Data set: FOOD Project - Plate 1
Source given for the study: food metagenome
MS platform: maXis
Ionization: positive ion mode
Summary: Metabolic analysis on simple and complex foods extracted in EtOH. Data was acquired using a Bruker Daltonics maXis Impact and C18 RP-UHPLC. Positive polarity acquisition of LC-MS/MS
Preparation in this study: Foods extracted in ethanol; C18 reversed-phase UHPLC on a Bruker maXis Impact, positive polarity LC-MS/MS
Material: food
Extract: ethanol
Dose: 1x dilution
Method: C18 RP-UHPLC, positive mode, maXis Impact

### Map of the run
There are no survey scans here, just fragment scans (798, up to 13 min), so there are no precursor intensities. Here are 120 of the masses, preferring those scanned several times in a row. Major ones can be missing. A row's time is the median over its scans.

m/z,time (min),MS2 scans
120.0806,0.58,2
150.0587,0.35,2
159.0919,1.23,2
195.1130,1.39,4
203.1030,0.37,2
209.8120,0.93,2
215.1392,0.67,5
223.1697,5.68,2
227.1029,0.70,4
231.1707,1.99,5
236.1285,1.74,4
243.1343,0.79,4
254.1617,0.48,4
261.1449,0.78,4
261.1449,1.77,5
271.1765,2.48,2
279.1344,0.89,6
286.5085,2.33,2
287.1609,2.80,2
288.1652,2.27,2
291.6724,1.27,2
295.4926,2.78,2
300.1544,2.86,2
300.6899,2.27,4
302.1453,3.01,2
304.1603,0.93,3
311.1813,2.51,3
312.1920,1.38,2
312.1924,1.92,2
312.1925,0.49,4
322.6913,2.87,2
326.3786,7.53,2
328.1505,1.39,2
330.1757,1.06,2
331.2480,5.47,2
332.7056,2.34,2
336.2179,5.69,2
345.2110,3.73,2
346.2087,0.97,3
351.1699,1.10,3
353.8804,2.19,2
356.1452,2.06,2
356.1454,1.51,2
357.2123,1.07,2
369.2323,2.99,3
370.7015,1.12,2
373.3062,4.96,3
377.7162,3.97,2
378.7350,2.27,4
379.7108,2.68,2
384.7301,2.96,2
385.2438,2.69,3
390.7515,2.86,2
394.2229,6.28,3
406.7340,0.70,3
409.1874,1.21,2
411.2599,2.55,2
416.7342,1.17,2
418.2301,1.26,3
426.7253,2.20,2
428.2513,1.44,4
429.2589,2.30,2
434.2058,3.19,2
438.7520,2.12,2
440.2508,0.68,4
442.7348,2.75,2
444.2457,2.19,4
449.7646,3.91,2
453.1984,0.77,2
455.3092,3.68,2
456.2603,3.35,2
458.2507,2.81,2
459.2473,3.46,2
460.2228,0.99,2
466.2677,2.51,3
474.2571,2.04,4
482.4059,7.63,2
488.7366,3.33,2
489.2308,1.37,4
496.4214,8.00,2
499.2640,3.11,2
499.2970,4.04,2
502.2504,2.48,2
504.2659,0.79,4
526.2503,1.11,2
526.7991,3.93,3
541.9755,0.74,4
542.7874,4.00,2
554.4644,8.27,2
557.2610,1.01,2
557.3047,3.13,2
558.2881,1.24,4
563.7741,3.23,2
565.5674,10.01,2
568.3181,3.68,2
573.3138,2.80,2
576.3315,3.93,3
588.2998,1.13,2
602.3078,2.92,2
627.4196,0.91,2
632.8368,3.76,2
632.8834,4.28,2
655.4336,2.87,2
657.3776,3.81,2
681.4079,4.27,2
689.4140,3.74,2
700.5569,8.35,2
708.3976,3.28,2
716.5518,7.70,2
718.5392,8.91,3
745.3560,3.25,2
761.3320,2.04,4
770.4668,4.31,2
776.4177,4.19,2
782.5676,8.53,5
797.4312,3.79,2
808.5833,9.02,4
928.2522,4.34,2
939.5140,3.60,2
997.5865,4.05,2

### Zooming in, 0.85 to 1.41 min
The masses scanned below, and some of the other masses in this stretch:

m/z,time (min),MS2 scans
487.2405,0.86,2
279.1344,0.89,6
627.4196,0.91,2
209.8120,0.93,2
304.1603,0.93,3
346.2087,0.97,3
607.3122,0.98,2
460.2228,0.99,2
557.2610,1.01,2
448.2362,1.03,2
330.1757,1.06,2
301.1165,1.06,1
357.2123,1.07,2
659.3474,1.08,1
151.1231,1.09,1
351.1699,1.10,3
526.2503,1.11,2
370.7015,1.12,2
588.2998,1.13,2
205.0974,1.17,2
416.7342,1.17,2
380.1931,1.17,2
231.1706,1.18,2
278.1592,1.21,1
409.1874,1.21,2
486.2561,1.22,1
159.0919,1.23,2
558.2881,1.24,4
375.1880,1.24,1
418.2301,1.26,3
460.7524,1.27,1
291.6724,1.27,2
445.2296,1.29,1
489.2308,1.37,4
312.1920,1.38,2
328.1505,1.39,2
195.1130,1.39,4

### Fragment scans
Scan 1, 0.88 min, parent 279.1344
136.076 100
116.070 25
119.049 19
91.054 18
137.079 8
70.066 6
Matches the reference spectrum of tyrosyl-proline. Formula C14H18N2O4, ion [M+H]+, structure NC(Cc1ccc(O)cc1)C(=O)N1CCCC1C(=O)O.
Assigned peaks:
70.066 = C4H8N+ pyrrolinium (proline/pyrrolidine immonium)
91.054 = C7H7+ benzyl/tropylium
116.070 = C5H10NO2+ (C9H9NO2 lost)
119.049 = C8H7O+ (C6H12N2O3 lost)
136.076 = C8H10NO+ tyrosine immonium

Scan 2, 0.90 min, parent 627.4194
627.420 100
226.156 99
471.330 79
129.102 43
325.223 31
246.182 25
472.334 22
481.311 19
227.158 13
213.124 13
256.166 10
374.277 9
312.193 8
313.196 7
C29H55N8O7+; most likely C29H54N8O7 as [M+H]+. No structure assigned. Likely class: Polypeptides.
Assigned peaks:
129.102 = C6H13N2O+
213.124 = C10H17N2O3+
226.156 = C11H20N3O2+
246.182 = C11H24N3O3+
256.166 = C12H22N3O3+
374.277 = C17H36N5O4+
471.330 = C22H43N6O5+ (C7H12N2O2 lost)
481.311 = C18H41N8O7+ (C11H14 lost)
627.420 = C29H55N8O7+ (precursor)
Candidates for C29H54N8O7 [M+H]+, with the chance of each:
CC(C)C(NC(=O)C(CCCCN)NC(=O)C1CCCN1C(=O)C(NC(=O)CN)C(C)C)C(=O)NC(CCCCN)C(=O)O (in silico) 0.19
other 0.81

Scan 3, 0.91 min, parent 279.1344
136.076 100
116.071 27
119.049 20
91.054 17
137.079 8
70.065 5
Level 2: tyrosyl-proline | C14H18N2O4 | [M+H]+ | NC(Cc1ccc(O)cc1)C(=O)N1CCCC1C(=O)O Stereochemistry is not determined.
Assigned peaks:
70.065 = C4H8N+ pyrrolinium (proline/pyrrolidine immonium)
91.054 = C7H7+ benzyl/tropylium
116.071 = C5H10NO2+ (C9H9NO2 lost)
119.049 = C8H7O+ (C6H12N2O3 lost)
136.076 = C8H10NO+ tyrosine immonium

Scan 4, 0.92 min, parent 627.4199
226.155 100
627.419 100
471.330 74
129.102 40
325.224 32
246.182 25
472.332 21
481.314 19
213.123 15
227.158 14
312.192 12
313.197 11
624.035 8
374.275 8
C29H55N8O7+; most likely C29H54N8O7 as [M+H]+. No structure assigned.
Assigned peaks:
129.102 = C6H13N2O+
213.123 = C10H17N2O3+
226.155 = C11H20N3O2+
246.182 = C11H24N3O3+
313.197 = C12H29N2O7+
374.275 = C17H36N5O4+
471.330 = C22H43N6O5+ (C7H12N2O2 lost)
481.314 = C23H41N6O5+ (C6H14N2O2 lost)
627.419 = C29H55N8O7+ (precursor)
Candidates for C29H54N8O7 [M+H]+, with the chance of each:
CC(C)C(NC(=O)C(CCCCN)NC(=O)C1CCCN1C(=O)C(NC(=O)CN)C(C)C)C(=O)NC(CCCCN)C(=O)O (in silico) 0.19
other 0.81

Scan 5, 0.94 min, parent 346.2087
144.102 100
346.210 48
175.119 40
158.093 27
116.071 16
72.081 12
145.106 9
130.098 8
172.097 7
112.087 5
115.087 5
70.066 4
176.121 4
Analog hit: isoleucylarginine | CCC(C)C(N)C(=O)NC(CCCN=C(N)N)C(=O)O | [M+H]+ | delta +58.0055 | +C2H2O2. Ion C14H28N5O5+, neutral C14H27N5O5. The link is tentative.
Assigned peaks:
70.066 = C4H8N+
72.081 = C4H10N+
112.087 = C5H10N3+
115.087 = C5H11N2O+
116.071 = C5H10NO2+
130.098 = C5H12N3O+
144.102 = C7H14NO2+
158.093 = C6H12N3O2+ (C8H16N2O3 lost)
175.119 = C6H15N4O2+ (C8H13NO3 lost)
346.210 = C14H28N5O5+ (precursor)

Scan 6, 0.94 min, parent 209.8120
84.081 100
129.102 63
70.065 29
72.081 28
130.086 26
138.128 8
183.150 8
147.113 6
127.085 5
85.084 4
No confident match or formula.

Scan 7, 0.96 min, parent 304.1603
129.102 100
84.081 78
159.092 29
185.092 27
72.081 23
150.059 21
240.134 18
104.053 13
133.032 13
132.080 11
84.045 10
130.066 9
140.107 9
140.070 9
Small ions: 159.092 C10H11N2+, 129.102 C6H13N2O+, 84.081 C5H10N+, 84.045 C4H6NO+, 72.081 C4H10N+.

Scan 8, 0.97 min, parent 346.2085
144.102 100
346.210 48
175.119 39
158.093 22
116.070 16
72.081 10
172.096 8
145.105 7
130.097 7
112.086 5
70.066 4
Level 3: related to the [M+H]+ ion of isoleucylarginine, CCC(C)C(N)C(=O)NC(CCCN=C(N)N)C(=O)O, with +C2H2O2 (+58.0055 Da). Likely C14H27N5O5, observed as [M+H]+. Treat the relationship as a lead only.
Assigned peaks:
72.081 = C4H10N+
116.070 = C5H10NO2+
130.097 = C5H12N3O+
144.102 = C7H14NO2+
158.093 = C6H12N3O2+ (C8H16N2O3 lost)
175.119 = C6H15N4O2+ (C8H13NO3 lost)
346.210 = C14H28N5O5+ (precursor)

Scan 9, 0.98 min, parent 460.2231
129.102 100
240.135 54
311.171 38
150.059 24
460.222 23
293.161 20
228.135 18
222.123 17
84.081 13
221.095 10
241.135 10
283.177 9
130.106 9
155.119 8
C19H34N5O6S+; most likely C19H33N5O6S as [M+H]+. No structure assigned.
Assigned peaks:
84.081 = C5H10N+
129.102 = C6H13N2O+
150.059 = C5H12NO2S+
222.123 = C11H16N3O2+
240.135 = C11H18N3O3+
283.177 = C13H23N4O3+ (C6H11NO3S lost)
293.161 = C14H21N4O3+ (C5H13NO3S lost)
311.171 = C14H23N4O4+ (C5H11NO2S lost)
460.222 = C19H34N5O6S+ (precursor)
Candidates for C19H33N5O6S [M+H]+, with the chance of each:
CSCCC(NC(=O)C(C)NC(=O)C(CCCCN)NC(=O)C1CCC(=O)N1)C(=O)O (in silico) 0.15
other 0.85

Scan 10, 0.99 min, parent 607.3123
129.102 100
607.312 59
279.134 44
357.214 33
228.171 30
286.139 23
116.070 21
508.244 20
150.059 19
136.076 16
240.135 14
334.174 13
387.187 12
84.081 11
C25H47N6O9S+; most likely C25H46N6O9S as [M+H]+. No structure assigned. Likely class: Carboxylic acids and derivatives.
Assigned peaks:
84.081 = C5H10N+
116.070 = C5H10NO2+
129.102 = C6H13N2O+
136.076 = C8H10NO+
150.059 = C5H12NO2S+
228.171 = C11H22N3O2+
240.135 = C11H18N3O3+
279.134 = C14H19N2O4+
286.139 = C12H20N3O5+
357.214 = C16H29N4O5+
387.187 = C16H27N4O7+
508.244 = C20H38N5O8S+ (C5H9NO lost)
607.312 = C25H47N6O9S+ (precursor)
Candidates for C25H46N6O9S [M+H]+, with the chance of each:
CSCCC(NC(=O)C(NC(=O)C(CCC(=O)O)NC(=O)C(CCCCN)NC(=O)C(N)C(C)C)C(C)O)C(=O)O (in silico) 0.16
other 0.84

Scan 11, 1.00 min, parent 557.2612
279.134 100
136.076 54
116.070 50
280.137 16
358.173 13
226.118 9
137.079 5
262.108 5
Ion formula C28H37N4O8+; adduct and structure open. Likely class: Carboxylic acids and derivatives.
Assigned peaks:
116.070 = C5H10NO2+
136.076 = C8H10NO+
226.118 = C10H16N3O3+
262.108 = C14H16NO4+
279.134 = C14H19N2O4+
358.173 = C16H26N2O7+•

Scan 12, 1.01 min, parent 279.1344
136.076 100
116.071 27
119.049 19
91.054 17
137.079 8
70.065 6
Putatively tyrosyl-proline (C14H18N2O4, [M+H]+): c1(CC(N)C(=O)N2CCCC2C(=O)O)ccc(O)cc1 Stereochemistry is not determined. (Organic acids and derivatives > Carboxylic acids and derivatives).
Assigned peaks:
70.065 = C4H8N+ pyrrolinium (proline/pyrrolidine immonium)
91.054 = C7H7+ benzyl/tropylium
116.071 = C5H10NO2+ (C9H9NO2 lost)
119.049 = C8H7O+ (C6H12N2O3 lost)
136.076 = C8H10NO+ tyrosine immonium

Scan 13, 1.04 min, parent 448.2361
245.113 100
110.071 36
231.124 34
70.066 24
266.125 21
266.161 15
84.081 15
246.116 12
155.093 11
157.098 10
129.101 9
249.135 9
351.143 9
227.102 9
Small ions: 157.098 C7H13N2O2+, 155.093 C6H11N4O+, 110.071 C5H8N3+, 84.081 C5H10N+, 70.066 C4H8N+.

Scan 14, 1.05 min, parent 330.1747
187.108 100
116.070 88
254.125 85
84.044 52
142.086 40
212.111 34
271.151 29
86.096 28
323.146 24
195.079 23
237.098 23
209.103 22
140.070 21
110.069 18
Small ions: 142.086 C7H12NO2+, 140.070 C7H10NO2+, 116.070 C5H10NO2+, 86.096 C5H12N+, 84.044 C4H6NO+.

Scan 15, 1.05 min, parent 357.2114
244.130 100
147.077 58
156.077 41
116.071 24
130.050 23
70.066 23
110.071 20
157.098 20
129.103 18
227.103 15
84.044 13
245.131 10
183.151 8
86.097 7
Small ions: 157.098 C7H13N2O2+, 147.077 C5H11N2O3+, 130.050 C5H8NO3+, 129.103 C6H13N2O+, 116.071 C5H10NO2+, 86.097 C5H12N+, 70.066 C4H8N+.

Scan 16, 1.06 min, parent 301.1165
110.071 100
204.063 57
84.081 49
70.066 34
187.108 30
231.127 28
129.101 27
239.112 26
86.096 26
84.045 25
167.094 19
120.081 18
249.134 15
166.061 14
Ion formula probably C14H18N2NaO4+.
Assigned peaks:
84.045 = C4H6NO+
84.081 = C5H10N+
86.096 = C5H12N+
120.081 = C8H10N+ (C6H8NNaO4 lost)
129.101 = C6H13N2O+ (C8H5NaO3 lost)
167.094 = C9H13NO2+•
187.108 = C8H15N2O3+ (C6H3NaO lost)
204.063 = C9H11NNaO3+ (C5H7NO lost)
Candidates for C14H18N2O4 [M+Na]+, with the chance of each:
prolyltyrosine, O=C(O)C(Cc1ccc(O)cc1)NC(=O)C1CCCN1 0.15
other 0.85

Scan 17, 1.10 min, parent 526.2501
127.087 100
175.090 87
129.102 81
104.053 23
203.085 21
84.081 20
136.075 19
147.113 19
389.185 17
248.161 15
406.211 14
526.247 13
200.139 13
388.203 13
Small ions: 147.113 C6H15N2O2+, 129.102 C6H13N2O+, 127.087 C6H11N2O+, 84.081 C5H10N+.

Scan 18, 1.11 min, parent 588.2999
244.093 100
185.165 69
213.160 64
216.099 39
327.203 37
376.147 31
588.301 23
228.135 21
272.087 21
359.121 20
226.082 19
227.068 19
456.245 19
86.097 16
C24H42N7O10+; most likely C24H41N7O10 as [M+H]+. No structure assigned. Likely class: Carboxylic acids and derivatives.
Assigned peaks:
86.097 = C5H12N+
185.165 = C10H21N2O+
213.160 = C11H21N2O2+
226.082 = C9H12N3O4+
227.068 = C10H7N6O+
228.135 = C10H18N3O3+
244.093 = C9H14N3O5+
272.087 = C10H14N3O6+
327.203 = C15H27N4O4+
376.147 = C13H22N5O8+
456.245 = C20H34N5O7+ (C4H8N2O3 lost)
588.301 = C24H42N7O10+ (precursor)

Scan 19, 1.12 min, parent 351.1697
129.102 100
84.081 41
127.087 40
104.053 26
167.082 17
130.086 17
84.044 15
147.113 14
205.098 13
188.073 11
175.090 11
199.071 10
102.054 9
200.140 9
Small ions: 167.082 C8H11N2O2+, 147.113 C6H15N2O2+, 130.086 C6H12NO2+, 129.102 C6H13N2O+, 127.087 C6H11N2O+, 84.081 C5H10N+, 84.044 C4H6NO+. Formula candidates: C13H27N4O5S+ 0.12.

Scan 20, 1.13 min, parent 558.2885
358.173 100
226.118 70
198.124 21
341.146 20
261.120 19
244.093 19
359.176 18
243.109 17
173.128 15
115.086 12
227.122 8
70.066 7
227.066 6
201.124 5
C23H40N7O9+; most likely C23H39N7O9 as [M+H]+. No structure assigned. Likely class: Polypeptides.
Assigned peaks:
70.066 = C4H8N+
115.086 = C5H11N2O+
173.128 = C8H17N2O2+
198.124 = C9H16N3O2+
201.124 = C9H17N2O3+
226.118 = C10H16N3O3+
227.066 = C9H11N2O5+
243.109 = C9H15N4O4+
261.120 = C9H17N4O5+
341.146 = C14H21N4O6+
358.173 = C14H24N5O6+
Candidates for C23H39N7O9 [M+H]+, with the chance of each:
CC(C)CC(NC(=O)C(N)CO)C(=O)N1CCCC1C(=O)NC(CCC(N)=O)C(=O)NC(CC(N)=O)C(=O)O 0.16
CCC(C)C(NC(=O)C(N)CO)C(=O)N1CCCC1C(=O)NC(CCC(N)=O)C(=O)NC(CC(N)=O)C(=O)O (in silico) 0.09
other 0.75

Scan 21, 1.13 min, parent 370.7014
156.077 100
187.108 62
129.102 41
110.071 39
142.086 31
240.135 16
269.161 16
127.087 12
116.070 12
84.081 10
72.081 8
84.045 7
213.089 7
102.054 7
Small ions: 156.077 C6H10N3O2+, 142.086 C7H12NO2+, 129.102 C6H13N2O+, 127.087 C6H11N2O+, 116.070 C5H10NO2+, 110.071 C5H8N3+, 84.081 C5H10N+, 84.045 C4H6NO+, 72.081 C4H10N+.

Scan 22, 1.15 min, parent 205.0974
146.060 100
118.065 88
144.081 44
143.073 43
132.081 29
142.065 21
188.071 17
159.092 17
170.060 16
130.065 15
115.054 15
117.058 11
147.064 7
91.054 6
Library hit: Tryptophan; C11H12N2O2; [M+H]+; NC(Cc1c[nH]c2ccccc12)C(=O)O. Class: Indoles and derivatives.
Assigned peaks:
91.054 = C7H7+ (C4H6N2O2 lost)
115.054 = C9H7+ (C2H6N2O2 lost)
117.058 = C8H7N+•
118.065 = C8H8N+ (C3H5NO2 lost)
130.065 = C9H8N+ indolylmethyl (quinolinium)
132.081 = C9H10N+ (C2H3NO2 lost)
142.065 = C10H8N+ (CH5NO2 lost)
143.073 = C10H9N+•
144.081 = C10H10N+ (CH3NO2 lost)
146.060 = C9H8NO+ (C2H5NO lost)
159.092 = C10H11N2+ tryptophan immonium
170.060 = C11H8NO+ (H2O + NH3 lost)
188.071 = C11H10NO2+ (NH3 lost)

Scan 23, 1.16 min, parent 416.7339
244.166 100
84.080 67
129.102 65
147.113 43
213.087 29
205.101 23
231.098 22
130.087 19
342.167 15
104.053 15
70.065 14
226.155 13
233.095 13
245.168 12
Small ions: 147.113 C6H15N2O2+, 130.087 C6H12NO2+, 129.102 C6H13N2O+, 84.080 C5H10N+, 70.065 C4H8N+.

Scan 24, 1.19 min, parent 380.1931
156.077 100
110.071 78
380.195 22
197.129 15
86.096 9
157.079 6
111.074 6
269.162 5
Ion formula probably C17H26N5O5+.
Assigned peaks:
86.096 = C5H12N+
110.071 = C5H8N3+
156.077 = C6H10N3O2+
197.129 = C10H17N2O2+ (C7H9N3O3 lost)
269.162 = C12H21N4O3+ (C5H5NO2 lost)
380.195 = C17H26N5O5+ (precursor)

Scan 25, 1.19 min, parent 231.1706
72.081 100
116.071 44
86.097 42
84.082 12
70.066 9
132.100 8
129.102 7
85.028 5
C11H23N2O3+; most likely C11H22N2O3 as [M+H]+. No structure assigned.
Assigned peaks:
70.066 = C4H8N+ (C7H15NO3 lost)
72.081 = C4H10N+ (C7H13NO3 lost)
84.082 = C5H10N+ (C6H13NO3 lost)
85.028 = C4H5O2+ (C7H18N2O lost)
86.097 = C5H12N+ (C6H11NO3 lost)
116.071 = C5H10NO2+ (C6H13NO lost)
129.102 = C6H13N2O+ (C5H10O2 lost)

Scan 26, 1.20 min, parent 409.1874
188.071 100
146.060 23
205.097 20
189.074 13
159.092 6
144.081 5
Appears at about the same time as scan 22, and the two masses fit one molecule, C11H12N2O2, as [M+H]+ there and [2M+H]+ here. The ion is then C22H25N4O4+.
Assigned peaks:
144.081 = C10H10N+
146.060 = C9H8NO+
159.092 = C10H11N2+
188.071 = C11H10NO2+
205.097 = C11H13N2O2+

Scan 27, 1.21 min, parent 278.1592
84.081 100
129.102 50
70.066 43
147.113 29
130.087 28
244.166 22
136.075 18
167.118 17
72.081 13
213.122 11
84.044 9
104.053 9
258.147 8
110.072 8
Small ions: 167.118 C9H15N2O+, 147.113 C6H15N2O2+, 129.102 C6H13N2O+, 84.081 C5H10N+, 84.044 C4H6NO+, 72.081 C4H10N+, 70.066 C4H8N+.

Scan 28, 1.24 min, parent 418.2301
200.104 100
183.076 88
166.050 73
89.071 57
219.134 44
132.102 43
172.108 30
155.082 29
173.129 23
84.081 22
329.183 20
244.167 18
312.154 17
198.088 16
C17H32N5O7+; most likely C17H31N5O7 as [M+H]+. No structure assigned. Likely class: Polypeptides.
Assigned peaks:
84.081 = C5H10N+
89.071 = C3H9N2O+
132.102 = C6H14NO2+
155.082 = C7H11N2O2+
166.050 = C8H8NO3+
172.108 = C7H14N3O2+
173.129 = C8H17N2O2+
183.076 = C8H11N2O3+
198.088 = C8H12N3O3+
200.104 = C8H14N3O3+
219.134 = C9H19N2O4+ (C8H13N3O3 lost)
329.183 = C14H25N4O5+ (C3H7NO2 lost)
Candidates for C17H31N5O7 [M+H]+, with the chance of each:
CC(C)CC(NC(=O)C(CO)NC(=O)C(CCC(N)=O)NC(=O)C(C)N)C(=O)O (in silico) 0.13
CCC(C)C(NC(=O)C(CO)NC(=O)C(CCC(N)=O)NC(=O)C(C)N)C(=O)O (in silico) 0.04
other 0.83

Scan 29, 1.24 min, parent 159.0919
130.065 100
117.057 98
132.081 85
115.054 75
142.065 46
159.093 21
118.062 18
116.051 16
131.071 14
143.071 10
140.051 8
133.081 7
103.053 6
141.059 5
Ion formula C10H11N2+; adduct and structure open. Likely class: Indoles and derivatives. Possibly formed in the source.
Assigned peaks:
115.054 = C9H7+ (CH4N2 lost)
117.057 = C8H7N+•
130.065 = C9H8N+ (CH3N lost)
132.081 = C9H10N+ (HCN lost)
142.065 = C10H8N+ (NH3 lost)
159.093 = C10H11N2+ (precursor)

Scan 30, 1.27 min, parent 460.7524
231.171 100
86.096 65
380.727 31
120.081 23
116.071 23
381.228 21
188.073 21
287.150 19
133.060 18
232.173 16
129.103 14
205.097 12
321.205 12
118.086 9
Small ions: 129.103 C6H13N2O+, 120.081 C8H10N+, 118.086 C5H12NO2+, 86.096 C5H12N+.

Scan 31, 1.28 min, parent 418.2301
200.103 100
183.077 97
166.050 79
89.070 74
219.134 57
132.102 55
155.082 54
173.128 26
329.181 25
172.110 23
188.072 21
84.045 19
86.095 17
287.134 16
C17H32N5O7+; most likely C17H31N5O7 as [M+H]+. No structure assigned. Likely class: Polypeptides.
Assigned peaks:
84.045 = C4H6NO+
89.070 = C3H9N2O+
132.102 = C6H14NO2+
155.082 = C7H11N2O2+
166.050 = C8H8NO3+
173.128 = C8H17N2O2+
183.077 = C8H11N2O3+
200.103 = C8H14N3O3+
219.134 = C9H19N2O4+ (C8H13N3O3 lost)
329.181 = C14H25N4O5+ (C3H7NO2 lost)
Candidates for C17H31N5O7 [M+H]+, with the chance of each:
CC(C)CC(NC(=O)C(CO)NC(=O)C(CCC(N)=O)NC(=O)C(C)N)C(=O)O (in silico) 0.13
CCC(C)C(NC(=O)C(CO)NC(=O)C(CCC(N)=O)NC(=O)C(C)N)C(=O)O (in silico) 0.04
other 0.83

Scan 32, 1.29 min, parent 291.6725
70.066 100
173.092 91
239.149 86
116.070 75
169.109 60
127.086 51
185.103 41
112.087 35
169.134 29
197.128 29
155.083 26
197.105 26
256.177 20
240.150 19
No annotation.

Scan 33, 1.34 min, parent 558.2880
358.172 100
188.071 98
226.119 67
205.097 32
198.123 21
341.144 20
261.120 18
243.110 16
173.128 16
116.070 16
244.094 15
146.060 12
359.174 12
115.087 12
C23H40N7O9+; most likely C23H39N7O9 as [M+H]+. No structure assigned. Likely class: Polypeptides.
Assigned peaks:
115.087 = C5H11N2O+
116.070 = C5H10NO2+
146.060 = C9H8NO+
173.128 = C8H17N2O2+
188.071 = C11H10NO2+
198.123 = C9H16N3O2+
205.097 = C11H13N2O2+
226.119 = C10H16N3O3+
243.110 = C9H15N4O4+
244.094 = C10H10N7O+
261.120 = C9H17N4O5+
358.172 = C14H24N5O6+
Candidates for C23H39N7O9 [M+H]+, with the chance of each:
CC(C)CC(NC(=O)C(N)CO)C(=O)N1CCCC1C(=O)NC(CCC(N)=O)C(=O)NC(CC(N)=O)C(=O)O 0.16
CCC(C)C(NC(=O)C(N)CO)C(=O)N1CCCC1C(=O)NC(CCC(N)=O)C(=O)NC(CC(N)=O)C(=O)O (in silico) 0.09
other 0.75

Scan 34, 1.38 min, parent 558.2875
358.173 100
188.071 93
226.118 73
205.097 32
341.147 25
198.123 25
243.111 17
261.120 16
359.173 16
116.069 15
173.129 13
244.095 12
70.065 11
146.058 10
C23H40N7O9+; most likely C23H39N7O9 as [M+H]+. No structure assigned. Likely class: Polypeptides.
Assigned peaks:
70.065 = C4H8N+
173.129 = C8H17N2O2+
188.071 = C11H10NO2+
198.123 = C7H14N6O+•
205.097 = C11H13N2O2+
226.118 = C10H16N3O3+
244.095 = C12H12N4O2+•
261.120 = C9H17N4O5+
358.173 = C14H24N5O6+
Candidates for C23H39N7O9 [M+H]+, with the chance of each:
CC(C)CC(NC(=O)C(N)CO)C(=O)N1CCCC1C(=O)NC(CCC(N)=O)C(=O)NC(CC(N)=O)C(=O)O 0.16
CCC(C)C(NC(=O)C(N)CO)C(=O)N1CCCC1C(=O)NC(CCC(N)=O)C(=O)NC(CC(N)=O)C(=O)O (in silico) 0.09
other 0.75

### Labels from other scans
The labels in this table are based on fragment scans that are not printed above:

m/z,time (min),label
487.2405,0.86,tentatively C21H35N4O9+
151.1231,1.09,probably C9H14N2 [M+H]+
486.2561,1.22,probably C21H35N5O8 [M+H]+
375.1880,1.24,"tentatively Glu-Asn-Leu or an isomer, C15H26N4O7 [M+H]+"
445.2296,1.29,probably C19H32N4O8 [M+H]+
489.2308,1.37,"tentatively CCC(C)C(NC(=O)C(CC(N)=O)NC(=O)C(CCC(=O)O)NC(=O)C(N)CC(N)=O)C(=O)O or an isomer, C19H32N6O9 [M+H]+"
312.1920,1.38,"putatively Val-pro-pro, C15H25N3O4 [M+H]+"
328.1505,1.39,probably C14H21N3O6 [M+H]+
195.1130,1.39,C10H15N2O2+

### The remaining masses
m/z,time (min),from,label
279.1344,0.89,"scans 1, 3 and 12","putatively tyrosyl-proline, C14H18N2O4 [M+H]+"
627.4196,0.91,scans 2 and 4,probably C29H54N8O7 [M+H]+
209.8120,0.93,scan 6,no label
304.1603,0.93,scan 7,no label
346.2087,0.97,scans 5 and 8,probably C14H27N5O5 [M+H]+
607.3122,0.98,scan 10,probably C25H46N6O9S [M+H]+
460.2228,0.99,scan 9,probably C19H33N5O6S [M+H]+
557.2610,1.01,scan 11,C28H37N4O8+
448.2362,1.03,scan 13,no label
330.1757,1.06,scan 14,no label
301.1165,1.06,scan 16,tentatively C14H18N2NaO4+
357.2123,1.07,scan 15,no label
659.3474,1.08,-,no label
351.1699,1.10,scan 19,no label
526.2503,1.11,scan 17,no label
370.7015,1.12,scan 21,no label
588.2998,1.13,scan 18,probably C24H41N7O10 [M+H]+
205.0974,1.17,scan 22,"putatively Tryptophan, C11H12N2O2 [M+H]+"
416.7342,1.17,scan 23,no label
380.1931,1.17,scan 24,tentatively C17H26N5O5+
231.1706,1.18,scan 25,probably C11H22N2O3 [M+H]+
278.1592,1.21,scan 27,no label
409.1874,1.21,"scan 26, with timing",probably [2M+H]+ of the molecule that gives 205.0974 (putatively Tryptophan)
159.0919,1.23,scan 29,C10H11N2+
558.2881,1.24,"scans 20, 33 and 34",probably C23H39N7O9 [M+H]+
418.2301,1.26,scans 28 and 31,probably C17H31N5O7 [M+H]+
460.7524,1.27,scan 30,no label
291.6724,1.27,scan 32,no label

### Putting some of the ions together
- At 1.17 min, 2 masses probably come from one molecule, putatively Tryptophan (C11H12N2O2): 205.0974 [M+H]+ and 409.1874 [2M+H]+.